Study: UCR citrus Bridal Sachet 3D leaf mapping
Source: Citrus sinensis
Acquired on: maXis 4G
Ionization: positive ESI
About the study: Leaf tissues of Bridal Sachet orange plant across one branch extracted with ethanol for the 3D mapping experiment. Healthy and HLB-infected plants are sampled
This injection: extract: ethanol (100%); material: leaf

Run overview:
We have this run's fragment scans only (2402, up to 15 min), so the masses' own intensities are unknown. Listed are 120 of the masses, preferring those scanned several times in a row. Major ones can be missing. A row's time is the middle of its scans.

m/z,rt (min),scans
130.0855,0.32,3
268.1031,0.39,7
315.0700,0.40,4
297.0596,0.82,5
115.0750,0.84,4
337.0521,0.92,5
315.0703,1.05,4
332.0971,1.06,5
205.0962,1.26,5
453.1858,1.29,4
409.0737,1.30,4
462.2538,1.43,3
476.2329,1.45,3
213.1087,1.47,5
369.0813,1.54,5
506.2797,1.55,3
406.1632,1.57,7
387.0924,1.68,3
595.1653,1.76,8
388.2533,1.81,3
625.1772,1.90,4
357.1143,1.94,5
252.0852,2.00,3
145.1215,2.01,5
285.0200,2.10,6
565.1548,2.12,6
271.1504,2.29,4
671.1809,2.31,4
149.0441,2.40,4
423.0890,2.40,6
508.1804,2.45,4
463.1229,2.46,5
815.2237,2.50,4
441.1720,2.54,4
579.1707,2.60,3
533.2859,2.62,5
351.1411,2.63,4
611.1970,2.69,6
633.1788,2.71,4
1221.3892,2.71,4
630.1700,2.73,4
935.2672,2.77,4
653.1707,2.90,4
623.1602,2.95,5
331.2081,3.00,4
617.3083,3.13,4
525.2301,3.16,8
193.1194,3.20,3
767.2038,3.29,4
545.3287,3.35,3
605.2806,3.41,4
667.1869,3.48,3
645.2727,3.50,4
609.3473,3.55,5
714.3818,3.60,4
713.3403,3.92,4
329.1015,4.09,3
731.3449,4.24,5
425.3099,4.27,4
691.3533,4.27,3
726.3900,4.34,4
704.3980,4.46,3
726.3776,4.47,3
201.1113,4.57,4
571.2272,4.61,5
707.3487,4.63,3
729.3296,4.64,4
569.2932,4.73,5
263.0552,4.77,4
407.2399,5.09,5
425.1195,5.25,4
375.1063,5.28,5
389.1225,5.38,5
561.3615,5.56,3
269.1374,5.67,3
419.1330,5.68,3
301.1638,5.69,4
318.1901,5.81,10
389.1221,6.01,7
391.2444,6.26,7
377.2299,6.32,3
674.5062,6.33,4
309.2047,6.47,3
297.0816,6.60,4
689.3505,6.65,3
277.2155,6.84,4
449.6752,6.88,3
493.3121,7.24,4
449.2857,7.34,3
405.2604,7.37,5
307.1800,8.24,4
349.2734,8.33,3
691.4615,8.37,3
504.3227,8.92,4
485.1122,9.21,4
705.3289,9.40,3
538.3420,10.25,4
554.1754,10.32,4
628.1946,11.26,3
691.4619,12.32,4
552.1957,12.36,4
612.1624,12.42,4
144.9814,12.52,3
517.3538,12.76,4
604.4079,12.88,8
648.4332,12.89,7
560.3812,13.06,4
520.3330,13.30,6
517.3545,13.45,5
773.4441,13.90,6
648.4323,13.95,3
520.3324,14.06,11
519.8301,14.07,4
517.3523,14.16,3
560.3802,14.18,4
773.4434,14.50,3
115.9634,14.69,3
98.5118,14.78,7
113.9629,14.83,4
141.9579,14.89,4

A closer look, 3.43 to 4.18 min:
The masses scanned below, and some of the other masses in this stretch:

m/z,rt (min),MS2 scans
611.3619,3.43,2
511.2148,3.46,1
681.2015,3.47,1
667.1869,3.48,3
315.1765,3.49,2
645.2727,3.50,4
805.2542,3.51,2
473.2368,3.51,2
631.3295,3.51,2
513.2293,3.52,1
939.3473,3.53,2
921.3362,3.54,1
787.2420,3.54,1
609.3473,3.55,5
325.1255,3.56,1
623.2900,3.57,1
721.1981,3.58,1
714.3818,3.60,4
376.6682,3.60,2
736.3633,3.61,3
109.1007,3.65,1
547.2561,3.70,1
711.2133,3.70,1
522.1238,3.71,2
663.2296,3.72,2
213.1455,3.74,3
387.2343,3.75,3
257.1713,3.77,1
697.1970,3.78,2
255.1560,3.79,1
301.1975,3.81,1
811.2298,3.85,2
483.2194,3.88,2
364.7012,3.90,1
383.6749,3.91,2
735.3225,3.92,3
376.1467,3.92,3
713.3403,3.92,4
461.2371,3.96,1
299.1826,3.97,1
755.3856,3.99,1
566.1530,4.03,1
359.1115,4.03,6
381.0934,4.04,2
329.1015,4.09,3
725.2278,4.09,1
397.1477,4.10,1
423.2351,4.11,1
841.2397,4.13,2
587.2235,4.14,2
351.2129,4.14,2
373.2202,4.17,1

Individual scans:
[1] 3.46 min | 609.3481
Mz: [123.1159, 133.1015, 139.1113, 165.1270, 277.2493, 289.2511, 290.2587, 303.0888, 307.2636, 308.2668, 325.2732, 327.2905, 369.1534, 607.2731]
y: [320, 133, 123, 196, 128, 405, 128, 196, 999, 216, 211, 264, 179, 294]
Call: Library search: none. Formula: undetermined. Small ions: 133.1015 C10H13+.

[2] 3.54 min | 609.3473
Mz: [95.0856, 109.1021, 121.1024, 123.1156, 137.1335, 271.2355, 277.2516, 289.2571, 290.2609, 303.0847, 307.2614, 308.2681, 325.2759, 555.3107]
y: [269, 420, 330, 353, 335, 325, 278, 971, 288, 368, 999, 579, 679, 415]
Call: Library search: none. Formula: undetermined. Losses from the precursor: 3 H2O to 555.3107. Small ions: 137.1335 C10H17+, 109.1021 C8H13+, 95.0856 C7H11+.

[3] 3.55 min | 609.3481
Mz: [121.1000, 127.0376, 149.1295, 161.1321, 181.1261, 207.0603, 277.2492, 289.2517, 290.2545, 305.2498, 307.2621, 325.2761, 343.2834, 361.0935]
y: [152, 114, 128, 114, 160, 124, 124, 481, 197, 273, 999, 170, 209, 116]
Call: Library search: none. Formula: undetermined. Small ions: 161.1321 C12H17+.

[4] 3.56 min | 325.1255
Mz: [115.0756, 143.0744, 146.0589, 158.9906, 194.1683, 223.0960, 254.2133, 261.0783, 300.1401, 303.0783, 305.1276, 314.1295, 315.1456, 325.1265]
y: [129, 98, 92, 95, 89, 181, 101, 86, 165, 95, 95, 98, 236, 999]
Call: Ion formula probably C14H22NaO7+. This spectrum alone may not be enough to confirm it.

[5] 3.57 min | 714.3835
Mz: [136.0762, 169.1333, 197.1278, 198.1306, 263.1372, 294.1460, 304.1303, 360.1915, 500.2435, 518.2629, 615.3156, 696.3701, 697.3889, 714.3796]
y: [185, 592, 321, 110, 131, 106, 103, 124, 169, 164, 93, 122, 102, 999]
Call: Likely formula C35H51N7O9 ([M+H]+, ion C35H52N7O9+). Estimated probability 0.92. Likely class: Carboxylic acids and derivatives. This scan alone may not settle the call.
Candidates for C35H51N7O9 [M+H]+, with the chance of each:
  CC(C)C1NC(=O)C2CCCN2C(=O)C(C(C)C)NC(=O)C2CCCN2C(=O)C(C(C)O)NC(=O)CNC(=O)C(Cc2ccc(O)cc2)NC1=O (in silico), p=0.19
  none of these, p=0.81

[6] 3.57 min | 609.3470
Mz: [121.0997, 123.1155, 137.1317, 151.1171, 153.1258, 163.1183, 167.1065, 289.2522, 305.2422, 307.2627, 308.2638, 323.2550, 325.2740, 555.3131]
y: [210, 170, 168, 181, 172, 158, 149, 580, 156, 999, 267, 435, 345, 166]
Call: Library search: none. Formula: undetermined. Losses from the precursor: 3 H2O to 555.3131.

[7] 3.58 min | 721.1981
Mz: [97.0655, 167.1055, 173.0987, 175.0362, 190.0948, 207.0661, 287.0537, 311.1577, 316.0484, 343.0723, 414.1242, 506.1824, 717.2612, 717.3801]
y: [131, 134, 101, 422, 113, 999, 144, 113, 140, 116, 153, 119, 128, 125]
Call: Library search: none. Formula: undetermined. Small ions: 97.0655 C6H9O+.

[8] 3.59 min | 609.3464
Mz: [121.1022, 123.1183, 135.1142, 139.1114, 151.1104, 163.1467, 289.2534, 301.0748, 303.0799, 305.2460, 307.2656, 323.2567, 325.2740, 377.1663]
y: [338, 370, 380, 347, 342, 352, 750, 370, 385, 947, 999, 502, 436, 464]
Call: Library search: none. Formula: undetermined. Small ions: 121.1022 C9H13+.

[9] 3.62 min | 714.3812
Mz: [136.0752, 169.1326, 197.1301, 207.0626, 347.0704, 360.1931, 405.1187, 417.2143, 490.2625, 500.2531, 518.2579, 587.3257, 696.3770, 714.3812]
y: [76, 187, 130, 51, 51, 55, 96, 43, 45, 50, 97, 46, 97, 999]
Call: Likely formula C35H51N7O9 ([M+H]+, ion C35H52N7O9+). This scan alone may not settle the call. Estimated probability 0.92.
Candidates for C35H51N7O9 [M+H]+, with the chance of each:
  CC(C)C1NC(=O)C2CCCN2C(=O)C(C(C)C)NC(=O)C2CCCN2C(=O)C(C(C)O)NC(=O)CNC(=O)C(Cc2ccc(O)cc2)NC1=O (in silico), p=0.19
  none of these, p=0.81

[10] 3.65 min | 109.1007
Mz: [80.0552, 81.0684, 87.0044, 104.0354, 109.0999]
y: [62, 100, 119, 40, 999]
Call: Ion formula probably C8H13+.

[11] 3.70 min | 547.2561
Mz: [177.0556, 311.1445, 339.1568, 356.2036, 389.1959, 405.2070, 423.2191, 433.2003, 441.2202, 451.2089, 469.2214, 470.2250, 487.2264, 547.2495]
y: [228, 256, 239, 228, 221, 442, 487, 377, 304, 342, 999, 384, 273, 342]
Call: Ion formula probably C29H39O10+. Estimated probability 0.61.

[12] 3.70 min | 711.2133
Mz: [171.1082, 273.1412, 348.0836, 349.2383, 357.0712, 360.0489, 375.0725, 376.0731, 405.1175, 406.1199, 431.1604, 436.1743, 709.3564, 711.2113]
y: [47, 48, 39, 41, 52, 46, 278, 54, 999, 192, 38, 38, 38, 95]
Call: Ion formula probably C32H39O18+. Estimated probability 0.82.

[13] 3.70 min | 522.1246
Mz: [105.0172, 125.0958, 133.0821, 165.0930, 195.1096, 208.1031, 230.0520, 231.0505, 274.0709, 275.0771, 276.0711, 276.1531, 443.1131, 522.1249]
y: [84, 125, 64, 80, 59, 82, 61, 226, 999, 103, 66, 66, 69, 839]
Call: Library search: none. Formula: undetermined. Small ions: 105.0172 C3H5O4+.

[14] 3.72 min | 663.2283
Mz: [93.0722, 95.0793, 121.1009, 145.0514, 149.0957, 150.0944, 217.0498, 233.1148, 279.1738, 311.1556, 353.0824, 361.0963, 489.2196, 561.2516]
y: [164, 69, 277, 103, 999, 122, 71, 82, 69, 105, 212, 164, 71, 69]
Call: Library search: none. Formula: undetermined. Small ions: 121.1009 C9H13+.

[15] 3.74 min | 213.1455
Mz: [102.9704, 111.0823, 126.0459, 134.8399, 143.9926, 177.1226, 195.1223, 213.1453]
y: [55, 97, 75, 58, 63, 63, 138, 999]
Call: Ion formula probably C10H22NaO3+. This ion alone may not settle the call.

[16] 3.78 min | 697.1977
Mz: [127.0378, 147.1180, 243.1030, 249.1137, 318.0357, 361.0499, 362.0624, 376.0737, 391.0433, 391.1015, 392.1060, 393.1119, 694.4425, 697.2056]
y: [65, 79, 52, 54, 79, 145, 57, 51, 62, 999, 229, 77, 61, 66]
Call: Likely formula C31H36O18 ([M+H]+, ion C31H37O18+). Estimated probability 0.89.
Candidates for C31H36O18 [M+H]+, with the chance of each:
  COc1cc(-c2oc3c(OC)c(O)c(OC)c(OC)c3c(=O)c2OC2OC(COC(=O)CC(C)(O)CC(=O)O)C(O)C(O)C2O)ccc1O, p=0.26
  none of these, p=0.74

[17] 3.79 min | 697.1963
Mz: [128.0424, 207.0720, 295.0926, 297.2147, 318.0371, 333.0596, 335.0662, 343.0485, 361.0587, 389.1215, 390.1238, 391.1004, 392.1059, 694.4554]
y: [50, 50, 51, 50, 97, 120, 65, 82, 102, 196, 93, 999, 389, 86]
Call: Ion formula probably C31H37O18+. Estimated probability 0.60.
Candidates for C31H36O18 [M+H]+, with the chance of each:
  COc1cc(-c2oc3c(OC)c(O)c(OC)c(OC)c3c(=O)c2OC2OC(COC(=O)CC(C)(O)CC(=O)O)C(O)C(O)C2O)ccc1O, p=0.20
  none of these, p=0.80

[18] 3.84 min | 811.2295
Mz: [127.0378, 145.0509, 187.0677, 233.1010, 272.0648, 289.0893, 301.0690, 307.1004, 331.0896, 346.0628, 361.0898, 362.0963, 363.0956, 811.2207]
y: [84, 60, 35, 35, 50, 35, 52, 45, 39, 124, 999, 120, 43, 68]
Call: Ion formula probably C36H43O21+. Estimated probability 0.80.

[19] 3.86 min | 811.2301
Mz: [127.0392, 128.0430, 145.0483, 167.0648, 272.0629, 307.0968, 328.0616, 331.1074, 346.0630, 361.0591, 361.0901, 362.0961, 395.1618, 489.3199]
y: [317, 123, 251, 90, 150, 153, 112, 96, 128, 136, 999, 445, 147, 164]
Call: Ion formula probably C36H43O21+. Estimated probability 0.60.

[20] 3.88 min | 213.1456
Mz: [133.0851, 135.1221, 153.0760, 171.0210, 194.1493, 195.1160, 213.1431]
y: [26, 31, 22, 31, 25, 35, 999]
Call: Ion formula C10H22NaO3+; adduct and structure open. This ion alone may not settle the call.

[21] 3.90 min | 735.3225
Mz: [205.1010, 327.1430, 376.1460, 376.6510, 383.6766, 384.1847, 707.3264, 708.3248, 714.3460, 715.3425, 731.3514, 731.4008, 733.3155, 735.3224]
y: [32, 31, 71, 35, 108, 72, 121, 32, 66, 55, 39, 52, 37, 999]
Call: [M+Na]+ of C37H44N8O7; a weak lead is Citrusin II, CC1NC(=O)C2CCCN2C(=O)CNC(=O)CNC(=O)C(Cc2c[nH]c3ccccc23)NC(=O)C(Cc2ccccc2)NC(=O)C2CCCN2C1=O or something close to it. This scan alone may not settle the call. Estimated probability 0.51.

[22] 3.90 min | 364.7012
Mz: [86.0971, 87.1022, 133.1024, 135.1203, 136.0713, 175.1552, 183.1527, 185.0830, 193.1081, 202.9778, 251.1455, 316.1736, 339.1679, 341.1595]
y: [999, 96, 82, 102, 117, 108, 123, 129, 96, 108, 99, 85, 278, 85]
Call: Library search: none. Formula: undetermined. Small ions: 86.0971 C5H12N+. Commonly read as 86.0971 (leucine or isoleucine immonium), though other structures fit.

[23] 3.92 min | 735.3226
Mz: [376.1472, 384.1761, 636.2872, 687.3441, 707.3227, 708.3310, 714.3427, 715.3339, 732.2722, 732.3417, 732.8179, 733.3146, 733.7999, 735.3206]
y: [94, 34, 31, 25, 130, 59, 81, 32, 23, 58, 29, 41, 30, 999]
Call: [M+Na]+ of C37H44N8O7; a weak lead is Citrusin II, CC1NC(=O)C2CCCN2C(=O)CNC(=O)CNC(=O)C(Cc2c[nH]c3ccccc23)NC(=O)C(Cc2ccccc2)NC(=O)C2CCCN2C1=O or something close to it. This scan alone may not settle the call. Estimated probability 0.51.

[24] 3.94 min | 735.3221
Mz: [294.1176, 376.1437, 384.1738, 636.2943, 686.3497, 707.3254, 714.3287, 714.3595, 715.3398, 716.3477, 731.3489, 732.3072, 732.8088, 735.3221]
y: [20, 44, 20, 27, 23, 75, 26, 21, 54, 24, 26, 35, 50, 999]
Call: [M+Na]+ of C37H44N8O7; a weak lead is Citrusin II, CC1NC(=O)C2CCCN2C(=O)CNC(=O)CNC(=O)C(Cc2c[nH]c3ccccc23)NC(=O)C(Cc2ccccc2)NC(=O)C2CCCN2C1=O or something close to it. This scan alone may not settle the call. Estimated probability 0.51.

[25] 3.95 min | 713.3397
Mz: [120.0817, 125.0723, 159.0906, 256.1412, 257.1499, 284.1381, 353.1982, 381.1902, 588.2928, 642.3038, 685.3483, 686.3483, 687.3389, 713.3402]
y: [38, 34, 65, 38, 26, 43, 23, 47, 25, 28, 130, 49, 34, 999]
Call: Elutes with scan 21, and the two masses fit one molecule, C37H44N8O7, as [M+Na]+ there and [M+H]+ here. The ion is then C37H45N8O7+.
Candidates for C37H44N8O7 [M+H]+, with the chance of each:
  CC1NC(=O)CNC(=O)CNC(=O)C(Cc2ccccc2)NC(=O)C(Cc2c[nH]c3ccccc23)NC(=O)C2CCCN2C(=O)C2CCCN2C1=O (in silico), p=0.19
  none of these, p=0.81

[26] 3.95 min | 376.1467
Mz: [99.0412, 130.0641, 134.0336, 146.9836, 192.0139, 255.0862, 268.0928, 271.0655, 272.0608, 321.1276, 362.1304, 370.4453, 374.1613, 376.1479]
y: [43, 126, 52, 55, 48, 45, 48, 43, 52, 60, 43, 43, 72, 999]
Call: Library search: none. Formula: undetermined.

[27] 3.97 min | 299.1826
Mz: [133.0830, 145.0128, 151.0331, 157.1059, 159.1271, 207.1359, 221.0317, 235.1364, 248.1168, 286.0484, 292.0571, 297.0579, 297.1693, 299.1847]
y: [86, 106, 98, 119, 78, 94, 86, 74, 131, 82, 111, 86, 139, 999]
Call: Ion formula probably C16H27O5+. This scan alone may not settle the call.

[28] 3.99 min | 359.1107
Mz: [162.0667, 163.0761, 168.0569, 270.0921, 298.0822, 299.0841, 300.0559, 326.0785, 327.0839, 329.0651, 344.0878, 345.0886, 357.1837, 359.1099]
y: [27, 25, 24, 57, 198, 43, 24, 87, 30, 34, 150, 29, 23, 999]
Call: Ion formula probably C19H19O7+. Estimated probability 0.63.
Candidates for C19H18O7 [M+H]+, with the chance of each:
  4-(3-hydroxy-4-methoxyphenyl)-5,6,7-trimethoxychromen-2-one, COc1ccc(-c2cc(=O)oc3cc(OC)c(OC)c(OC)c23)cc1O, p=0.14
  3'-Hydroxy-4',5',7,8-tetramethoxyflavone, COc1cc(-c2cc(=O)c3ccc(OC)c(OC)c3o2)cc(O)c1OC, p=0.06
  8-Hydroxy-5,7,3',4'-tetramethoxy-4-phenylcoumarin, COc1ccc(-c2cc(=O)oc3c(O)c(OC)cc(OC)c23)cc1OC, p=0.06
  none of these, p=0.74

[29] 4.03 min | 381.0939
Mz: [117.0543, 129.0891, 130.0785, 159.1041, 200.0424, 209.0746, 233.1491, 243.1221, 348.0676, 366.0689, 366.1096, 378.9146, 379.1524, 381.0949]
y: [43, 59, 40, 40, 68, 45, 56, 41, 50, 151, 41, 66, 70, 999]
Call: Ion formula probably C19H18NaO7+.

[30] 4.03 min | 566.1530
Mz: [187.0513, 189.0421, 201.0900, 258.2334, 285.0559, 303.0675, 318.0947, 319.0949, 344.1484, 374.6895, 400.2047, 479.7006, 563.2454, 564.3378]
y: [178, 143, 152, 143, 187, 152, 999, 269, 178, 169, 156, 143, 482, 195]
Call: Ion formula probably C25H28NO14+. This scan alone may not settle the call.

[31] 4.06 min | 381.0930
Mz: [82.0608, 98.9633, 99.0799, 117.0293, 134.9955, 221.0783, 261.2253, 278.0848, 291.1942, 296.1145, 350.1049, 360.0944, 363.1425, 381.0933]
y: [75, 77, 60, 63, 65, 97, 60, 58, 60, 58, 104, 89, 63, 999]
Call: Ion formula probably C19H18NaO7+. This scan alone may not settle the call.

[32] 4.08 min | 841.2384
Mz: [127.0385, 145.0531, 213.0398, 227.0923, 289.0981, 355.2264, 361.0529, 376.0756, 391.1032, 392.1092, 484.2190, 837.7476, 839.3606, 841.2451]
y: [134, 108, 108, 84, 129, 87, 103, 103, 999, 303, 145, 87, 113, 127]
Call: Ion formula probably C37H45O22+. This scan alone may not settle the call. Estimated probability 0.79.

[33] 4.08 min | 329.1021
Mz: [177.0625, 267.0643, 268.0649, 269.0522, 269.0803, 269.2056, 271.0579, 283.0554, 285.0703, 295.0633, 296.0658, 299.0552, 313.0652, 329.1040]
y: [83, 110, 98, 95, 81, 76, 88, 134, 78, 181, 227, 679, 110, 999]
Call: Likely formula C18H16O6 ([M+H]+, ion C18H17O6+). Estimated probability 0.87.
Candidates for C18H16O6 [M+H]+, with the chance of each:
  4'-Hydroxy-5,6,7-trimethoxyflavone, COc1cc2oc(-c3ccc(O)cc3)cc(=O)c2c(OC)c1OC, p=0.24
  3-(3,4-dimethoxyphenyl)-7-hydroxy-2-methoxychromen-4-one, COc1ccc(-c2c(OC)oc3cc(O)ccc3c2=O)cc1OC, p=0.04
  2-(4-hydroxyphenyl)-6,7,8-trimethoxychromen-4-one, COc1cc2c(=O)cc(-c3ccc(O)cc3)oc2c(OC)c1OC, p=0.03
  none of these, p=0.69

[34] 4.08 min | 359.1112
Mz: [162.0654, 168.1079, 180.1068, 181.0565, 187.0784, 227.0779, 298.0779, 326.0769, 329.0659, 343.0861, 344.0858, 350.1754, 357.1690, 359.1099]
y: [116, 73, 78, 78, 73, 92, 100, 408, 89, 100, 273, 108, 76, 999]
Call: Likely formula C19H18O7 ([M+H]+, ion C19H19O7+).

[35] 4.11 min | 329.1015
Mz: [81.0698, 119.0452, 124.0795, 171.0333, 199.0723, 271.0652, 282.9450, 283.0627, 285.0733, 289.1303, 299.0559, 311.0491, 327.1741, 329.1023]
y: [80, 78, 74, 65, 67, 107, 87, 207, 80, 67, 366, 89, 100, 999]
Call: Ion formula probably C18H17O6+.

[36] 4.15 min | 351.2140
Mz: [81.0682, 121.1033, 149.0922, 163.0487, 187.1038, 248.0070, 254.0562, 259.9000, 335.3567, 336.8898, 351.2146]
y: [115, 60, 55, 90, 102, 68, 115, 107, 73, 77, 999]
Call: Ion formula probably C20H31O5+. This scan alone may not settle the call.

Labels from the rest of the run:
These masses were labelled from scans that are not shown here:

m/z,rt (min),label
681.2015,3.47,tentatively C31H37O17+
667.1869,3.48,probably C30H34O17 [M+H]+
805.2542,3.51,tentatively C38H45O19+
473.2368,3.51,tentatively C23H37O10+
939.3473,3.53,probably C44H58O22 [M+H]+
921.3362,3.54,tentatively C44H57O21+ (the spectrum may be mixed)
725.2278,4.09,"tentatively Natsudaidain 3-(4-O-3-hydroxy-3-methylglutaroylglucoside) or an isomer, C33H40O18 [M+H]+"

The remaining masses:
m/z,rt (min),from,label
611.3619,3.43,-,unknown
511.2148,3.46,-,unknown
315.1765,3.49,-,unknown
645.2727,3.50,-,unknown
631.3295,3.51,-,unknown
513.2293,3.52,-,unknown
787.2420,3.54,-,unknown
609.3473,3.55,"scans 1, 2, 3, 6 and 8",unknown
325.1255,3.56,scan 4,tentatively C14H22NaO7+
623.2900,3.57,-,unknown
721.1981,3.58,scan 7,unknown
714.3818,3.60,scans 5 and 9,probably C35H51N7O9 [M+H]+
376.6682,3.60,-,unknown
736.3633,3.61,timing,probably [M+Na]+ of the molecule that gives 714.3818 (C35H51N7O9)
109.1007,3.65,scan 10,tentatively C8H13+
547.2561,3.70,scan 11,tentatively C29H39O10+
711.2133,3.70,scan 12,tentatively C32H39O18+
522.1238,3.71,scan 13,unknown
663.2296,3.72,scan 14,unknown
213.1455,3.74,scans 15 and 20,tentatively C10H22NaO3+
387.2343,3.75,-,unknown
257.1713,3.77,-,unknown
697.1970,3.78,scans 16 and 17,probably C31H36O18 [M+H]+
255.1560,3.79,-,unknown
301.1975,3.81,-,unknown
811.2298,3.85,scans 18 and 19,tentatively C36H43O21+
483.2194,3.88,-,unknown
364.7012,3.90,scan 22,unknown
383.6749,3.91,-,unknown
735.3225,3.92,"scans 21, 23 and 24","tentatively Citrusin II or an isomer, C37H44N8O7 [M+Na]+"
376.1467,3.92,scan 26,unknown
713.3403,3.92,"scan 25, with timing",probably [M+H]+ of the molecule that gives 735.3225 (tentatively Citrusin II or an isomer)
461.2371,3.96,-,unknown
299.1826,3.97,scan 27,tentatively C16H27O5+
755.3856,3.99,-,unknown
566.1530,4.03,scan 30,tentatively C25H28NO14+
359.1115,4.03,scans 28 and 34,probably C19H18O7 [M+H]+
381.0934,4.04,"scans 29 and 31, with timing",probably [M+Na]+ of the molecule that gives 359.1115 (C19H18O7)
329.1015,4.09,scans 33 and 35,probably C18H16O6 [M+H]+
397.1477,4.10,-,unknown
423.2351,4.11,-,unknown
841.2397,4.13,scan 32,tentatively C37H45O22+
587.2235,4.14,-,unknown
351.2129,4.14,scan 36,tentatively C20H31O5+
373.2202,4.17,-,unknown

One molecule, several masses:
- At 3.60 min, 2 masses probably come from one molecule, C35H51N7O9: 714.3818 [M+H]+ and 736.3633 [M+Na]+.
- At 3.92 min, 2 masses probably come from one molecule, tentatively Citrusin II or an isomer (C37H44N8O7): 735.3225 [M+Na]+ and 713.3403 [M+H]+.
- At 4.03 min, 2 masses probably come from one molecule, C19H18O7: 359.1115 [M+H]+ and 381.0934 [M+Na]+.